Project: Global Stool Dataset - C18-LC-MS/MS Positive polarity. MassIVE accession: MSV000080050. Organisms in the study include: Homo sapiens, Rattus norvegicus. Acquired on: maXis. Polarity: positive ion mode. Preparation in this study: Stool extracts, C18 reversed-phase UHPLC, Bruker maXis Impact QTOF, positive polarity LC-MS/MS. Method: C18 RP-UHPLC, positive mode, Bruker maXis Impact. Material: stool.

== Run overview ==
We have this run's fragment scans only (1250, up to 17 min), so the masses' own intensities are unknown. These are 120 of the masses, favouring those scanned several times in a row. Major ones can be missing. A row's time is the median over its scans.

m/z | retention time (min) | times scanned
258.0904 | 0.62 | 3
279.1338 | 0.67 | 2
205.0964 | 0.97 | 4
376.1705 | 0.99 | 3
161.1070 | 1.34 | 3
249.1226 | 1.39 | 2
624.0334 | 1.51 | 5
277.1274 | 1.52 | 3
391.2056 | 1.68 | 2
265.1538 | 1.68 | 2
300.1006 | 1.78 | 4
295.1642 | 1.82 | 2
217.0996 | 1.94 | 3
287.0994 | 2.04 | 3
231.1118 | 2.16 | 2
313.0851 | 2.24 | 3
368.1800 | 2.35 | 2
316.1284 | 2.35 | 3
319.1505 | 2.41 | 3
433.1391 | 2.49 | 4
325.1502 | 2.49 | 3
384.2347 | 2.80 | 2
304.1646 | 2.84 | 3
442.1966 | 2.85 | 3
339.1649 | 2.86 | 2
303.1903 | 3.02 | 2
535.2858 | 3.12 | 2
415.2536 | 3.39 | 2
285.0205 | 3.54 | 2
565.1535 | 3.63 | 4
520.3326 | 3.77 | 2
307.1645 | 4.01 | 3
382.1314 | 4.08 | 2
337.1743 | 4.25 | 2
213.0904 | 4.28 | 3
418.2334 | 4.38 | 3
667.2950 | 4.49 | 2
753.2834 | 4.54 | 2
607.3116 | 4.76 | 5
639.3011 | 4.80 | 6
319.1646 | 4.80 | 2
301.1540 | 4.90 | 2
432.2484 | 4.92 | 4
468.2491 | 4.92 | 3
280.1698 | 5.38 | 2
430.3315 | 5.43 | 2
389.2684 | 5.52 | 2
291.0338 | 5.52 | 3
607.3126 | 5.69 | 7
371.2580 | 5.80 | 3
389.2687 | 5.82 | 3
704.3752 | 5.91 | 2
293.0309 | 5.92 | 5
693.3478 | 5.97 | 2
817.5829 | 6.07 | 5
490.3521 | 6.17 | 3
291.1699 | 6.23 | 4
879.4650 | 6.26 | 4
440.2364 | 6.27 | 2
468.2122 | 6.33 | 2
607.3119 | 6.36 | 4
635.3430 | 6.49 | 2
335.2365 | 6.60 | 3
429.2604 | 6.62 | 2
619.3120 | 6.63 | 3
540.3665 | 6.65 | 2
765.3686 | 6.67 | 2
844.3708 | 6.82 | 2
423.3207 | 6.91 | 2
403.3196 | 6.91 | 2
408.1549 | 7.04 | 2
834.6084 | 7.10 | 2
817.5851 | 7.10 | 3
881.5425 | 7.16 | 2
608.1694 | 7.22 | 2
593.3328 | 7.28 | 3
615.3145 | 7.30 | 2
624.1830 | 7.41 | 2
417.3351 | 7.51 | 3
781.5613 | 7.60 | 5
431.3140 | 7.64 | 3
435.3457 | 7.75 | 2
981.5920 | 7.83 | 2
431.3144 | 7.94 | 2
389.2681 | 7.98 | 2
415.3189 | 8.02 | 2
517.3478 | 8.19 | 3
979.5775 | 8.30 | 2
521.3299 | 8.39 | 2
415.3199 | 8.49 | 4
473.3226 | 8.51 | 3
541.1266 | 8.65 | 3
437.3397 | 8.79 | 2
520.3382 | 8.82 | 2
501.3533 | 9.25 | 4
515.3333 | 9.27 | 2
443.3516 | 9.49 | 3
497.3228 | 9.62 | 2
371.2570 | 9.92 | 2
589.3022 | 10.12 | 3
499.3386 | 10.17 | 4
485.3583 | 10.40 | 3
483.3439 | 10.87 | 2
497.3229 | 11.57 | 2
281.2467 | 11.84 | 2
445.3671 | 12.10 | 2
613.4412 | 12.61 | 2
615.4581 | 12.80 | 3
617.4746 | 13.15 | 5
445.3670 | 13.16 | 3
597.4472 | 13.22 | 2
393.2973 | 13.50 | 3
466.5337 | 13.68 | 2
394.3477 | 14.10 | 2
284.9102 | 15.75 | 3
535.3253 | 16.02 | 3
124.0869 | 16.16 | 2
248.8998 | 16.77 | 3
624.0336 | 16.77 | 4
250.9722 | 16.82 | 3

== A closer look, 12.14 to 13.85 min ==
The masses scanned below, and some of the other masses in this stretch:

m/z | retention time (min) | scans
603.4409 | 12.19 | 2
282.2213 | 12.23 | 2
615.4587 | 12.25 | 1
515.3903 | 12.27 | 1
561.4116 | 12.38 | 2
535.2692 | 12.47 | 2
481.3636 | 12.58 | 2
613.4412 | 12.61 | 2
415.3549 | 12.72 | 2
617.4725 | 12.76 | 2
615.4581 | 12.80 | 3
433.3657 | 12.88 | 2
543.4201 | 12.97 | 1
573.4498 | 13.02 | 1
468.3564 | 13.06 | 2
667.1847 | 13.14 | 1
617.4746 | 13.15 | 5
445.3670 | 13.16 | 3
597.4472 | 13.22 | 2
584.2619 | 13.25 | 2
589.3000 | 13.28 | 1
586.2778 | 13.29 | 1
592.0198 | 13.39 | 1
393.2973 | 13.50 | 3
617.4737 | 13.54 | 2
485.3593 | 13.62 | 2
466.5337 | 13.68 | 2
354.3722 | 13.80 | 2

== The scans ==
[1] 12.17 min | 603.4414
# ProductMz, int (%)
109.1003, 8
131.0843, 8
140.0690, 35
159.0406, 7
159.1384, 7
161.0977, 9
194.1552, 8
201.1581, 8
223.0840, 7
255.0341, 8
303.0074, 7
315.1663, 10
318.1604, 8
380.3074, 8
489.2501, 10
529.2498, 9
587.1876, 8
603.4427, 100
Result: By mass alone: 159.1384 C9H19O2+, 109.1003 C8H13+.

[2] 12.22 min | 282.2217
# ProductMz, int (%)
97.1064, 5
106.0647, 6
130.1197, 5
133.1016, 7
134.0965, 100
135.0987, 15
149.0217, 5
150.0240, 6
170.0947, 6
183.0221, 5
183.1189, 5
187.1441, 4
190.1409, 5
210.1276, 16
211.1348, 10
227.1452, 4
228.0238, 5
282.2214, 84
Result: [M+H]+ of C20H27N; best candidate, uncertain: DBDPA, CC(C)(C)c1ccc(Nc2ccc(C(C)(C)C)cc2)cc1. Confidence 0.51.
Peaks:
- 282.2214: precursor
- 211.1348: C15H17N+•
- 210.1276: C15H16N+ loss of C5H12
- 170.0947: C12H12N+
- 134.0965: C9H12N+
- 133.1016: C10H13+
- 106.0647: C7H8N+
Structure candidates for C20H27N [M+H]+, most likely first:
- 0.51 DBDPA, CC(C)(C)c1ccc(Nc2ccc(C(C)(C)C)cc2)cc1
- 0.15 N-phenyl-4-(2,4,4-trimethylpentan-2-yl)aniline, CC(C)(C)CC(C)(C)c1ccc(Nc2ccccc2)cc1
- 0.34 something else

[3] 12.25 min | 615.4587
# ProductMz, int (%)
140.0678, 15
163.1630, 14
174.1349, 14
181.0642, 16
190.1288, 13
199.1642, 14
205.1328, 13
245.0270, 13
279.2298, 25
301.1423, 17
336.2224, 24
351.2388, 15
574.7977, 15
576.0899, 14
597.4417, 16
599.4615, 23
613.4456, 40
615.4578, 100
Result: Best ion formula, uncertain: C36H64NaO6+. A better scan would help confirm this.

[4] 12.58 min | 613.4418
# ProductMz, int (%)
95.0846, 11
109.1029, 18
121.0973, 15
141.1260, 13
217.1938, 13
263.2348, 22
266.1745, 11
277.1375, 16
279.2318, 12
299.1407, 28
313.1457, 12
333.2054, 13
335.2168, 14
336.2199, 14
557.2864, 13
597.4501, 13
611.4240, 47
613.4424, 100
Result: By mass alone: 95.0846 C7H11+. Tentative formulas, best first: C33H61N2O8+, score 0.35.

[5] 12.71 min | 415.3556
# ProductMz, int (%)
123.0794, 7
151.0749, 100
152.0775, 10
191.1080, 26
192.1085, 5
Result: Best ion formula, uncertain: C28H47O2+. A better scan would help confirm this. Confidence 0.82.
Peaks:
- 151.0749: C9H11O2+
- 123.0794: C8H11O+
Structure candidates for C28H46O2 [M+H]+, most likely first:
- 0.12 CC(C)=CCCC(C)CCCC(C)CCCC1(C)CCc2cc(O)c(C)c(C)c2O1
- 0.07 CC(C)=CCCC(C)CCCC(C)CCCC1(C)CCc2c(C)c(O)cc(C)c2O1
- 0.06 CC(=CCCC(C)CCCC1(C)CCc2c(C)c(O)cc(C)c2O1)CCCC(C)C
- 0.06 CC(=CCCC(C)CCCC1(C)CCc2cc(O)c(C)c(C)c2O1)CCCC(C)C
- 0.04 CC(=CCCC1(C)CCc2cc(O)c(C)c(C)c2O1)CCCC(C)CCCC(C)C
- 0.65 something else

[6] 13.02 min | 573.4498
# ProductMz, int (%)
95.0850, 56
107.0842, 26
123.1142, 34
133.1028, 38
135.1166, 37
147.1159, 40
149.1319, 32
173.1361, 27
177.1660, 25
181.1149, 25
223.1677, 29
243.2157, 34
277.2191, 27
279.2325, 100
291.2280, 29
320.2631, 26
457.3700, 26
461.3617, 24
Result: Best ion formula, uncertain: C36H61O5+.

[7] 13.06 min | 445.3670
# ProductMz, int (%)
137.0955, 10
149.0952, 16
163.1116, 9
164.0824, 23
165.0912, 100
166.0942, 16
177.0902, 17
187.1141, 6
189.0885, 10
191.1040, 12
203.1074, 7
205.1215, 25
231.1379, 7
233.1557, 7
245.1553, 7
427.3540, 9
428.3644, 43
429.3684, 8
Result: The ion is C29H49O3+. Confidence 1.00.
Peaks:
- 428.3644: C29H48O2+•
- 427.3540: C29H47O2+ loss of H2O
- 231.1379: C15H19O2+
- 205.1215: C13H17O2+
- 203.1074: C13H15O2+
- 177.0902: C11H13O2+
- 165.0912: C10H13O2+
- 164.0824: C10H12O2+•
- 163.1116: C11H15O+
- 149.0952: C10H13O+
- 137.0955: C9H13O+

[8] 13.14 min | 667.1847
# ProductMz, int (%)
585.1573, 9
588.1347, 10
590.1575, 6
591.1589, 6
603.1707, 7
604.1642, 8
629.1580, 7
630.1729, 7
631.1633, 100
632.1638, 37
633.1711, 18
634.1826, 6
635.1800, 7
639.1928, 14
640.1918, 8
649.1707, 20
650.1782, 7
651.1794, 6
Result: Mass differences fit H2O to 649.1707, 2 H2O to 631.1633.

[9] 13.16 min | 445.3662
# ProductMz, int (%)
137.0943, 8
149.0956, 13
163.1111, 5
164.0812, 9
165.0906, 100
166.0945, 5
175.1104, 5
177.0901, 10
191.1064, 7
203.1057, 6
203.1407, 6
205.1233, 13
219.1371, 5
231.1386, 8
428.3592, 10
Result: The ion is C29H49O3+. Confidence 1.00. Class: Prenol lipids.
Peaks:
- 231.1386: C15H19O2+
- 219.1371: C14H19O2+
- 203.1057: C13H15O2+
- 191.1064: C12H15O2+
- 177.0901: C11H13O2+
- 175.1104: C12H15O+
- 165.0906: C10H13O2+
- 163.1111: C11H15O+
- 149.0956: C10H13O+
Structure candidates for C29H48O3 [M+H]+, most likely first:
- 0.07 Cc1c(C)c2c(c(C)c1O)CC(=O)C(C)(CCCC(C)CCCC(C)CCCC(C)C)O2
- 0.05 Cc1c(C)c2c(c(C)c1O)CCC(C)(CCCC(C)CCCC(C)CCCC(C)C=O)O2 (in silico)
- 0.88 something else

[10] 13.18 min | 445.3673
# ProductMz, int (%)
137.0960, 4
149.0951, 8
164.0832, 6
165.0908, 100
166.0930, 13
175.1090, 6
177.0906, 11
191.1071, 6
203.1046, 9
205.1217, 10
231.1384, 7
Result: The ion is C29H49O3+. Confidence 1.00.
Peaks:
- 231.1384: C15H19O2+
- 205.1217: C13H17O2+
- 203.1046: C13H15O2+
- 191.1071: C12H15O2+
- 177.0906: C11H13O2+
- 165.0908: C10H13O2+
- 149.0951: C10H13O+
- 137.0960: C9H13O+

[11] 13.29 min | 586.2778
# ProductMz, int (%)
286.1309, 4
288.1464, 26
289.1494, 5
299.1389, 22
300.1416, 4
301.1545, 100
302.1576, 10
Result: Tentative formulas, best first: C28H45NO10P+, score 0.10.

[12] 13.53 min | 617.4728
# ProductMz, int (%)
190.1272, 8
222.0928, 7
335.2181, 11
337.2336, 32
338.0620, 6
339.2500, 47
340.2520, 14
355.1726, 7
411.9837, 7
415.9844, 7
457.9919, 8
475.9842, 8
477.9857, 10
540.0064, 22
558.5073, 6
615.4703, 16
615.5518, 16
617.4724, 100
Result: Best ion formula, uncertain: C36H66NaO6+. A better scan would help confirm this.

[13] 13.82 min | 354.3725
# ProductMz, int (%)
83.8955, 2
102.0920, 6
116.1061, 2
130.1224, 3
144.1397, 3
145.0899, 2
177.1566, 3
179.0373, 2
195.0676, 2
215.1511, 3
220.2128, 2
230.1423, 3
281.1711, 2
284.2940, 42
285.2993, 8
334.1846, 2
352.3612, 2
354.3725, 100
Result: C23H48NO+; most likely C23H47NO as [M+H]+. No structure assigned. Confidence 0.96.
Peaks:
- 354.3725: precursor
- 284.2940: C18H38NO+ loss of C5H10
- 130.1224: C7H16NO+
- 116.1061: C6H14NO+
- 102.0920: C5H12NO+
Structure candidates for C23H47NO [M+H]+, most likely first:
- 0.07 N-(3-methylbutyl)octadecanamide, CCCCCCCCCCCCCCCCCC(=O)NCCC(C)C
- 0.07 amylamine-C18:0, CCCCCCCCCCCCCCCCCC(=O)NCCCCC
- 0.86 something else

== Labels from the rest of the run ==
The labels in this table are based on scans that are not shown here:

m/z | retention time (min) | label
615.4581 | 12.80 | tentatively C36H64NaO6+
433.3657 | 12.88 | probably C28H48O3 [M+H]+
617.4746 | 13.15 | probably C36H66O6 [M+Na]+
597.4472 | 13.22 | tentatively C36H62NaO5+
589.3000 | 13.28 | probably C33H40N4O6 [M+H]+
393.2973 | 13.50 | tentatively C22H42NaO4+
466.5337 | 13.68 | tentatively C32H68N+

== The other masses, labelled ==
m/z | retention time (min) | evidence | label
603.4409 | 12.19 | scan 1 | unknown
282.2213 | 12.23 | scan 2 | tentatively DBDPA, C20H27N [M+H]+, usually a lab contaminant
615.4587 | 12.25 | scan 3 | tentatively C36H64NaO6+
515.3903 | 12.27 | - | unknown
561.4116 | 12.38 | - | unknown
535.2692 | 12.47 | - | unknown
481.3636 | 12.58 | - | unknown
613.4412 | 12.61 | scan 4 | unknown
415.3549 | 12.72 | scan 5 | tentatively C28H47O2+
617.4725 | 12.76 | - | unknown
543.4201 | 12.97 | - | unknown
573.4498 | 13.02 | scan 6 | tentatively C36H61O5+
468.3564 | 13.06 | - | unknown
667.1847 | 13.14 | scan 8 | unknown
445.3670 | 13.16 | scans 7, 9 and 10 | C29H49O3+
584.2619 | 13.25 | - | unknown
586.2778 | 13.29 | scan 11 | unknown
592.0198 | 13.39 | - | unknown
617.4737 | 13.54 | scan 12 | tentatively C36H66NaO6+
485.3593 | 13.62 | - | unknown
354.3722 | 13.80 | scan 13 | probably C23H47NO [M+H]+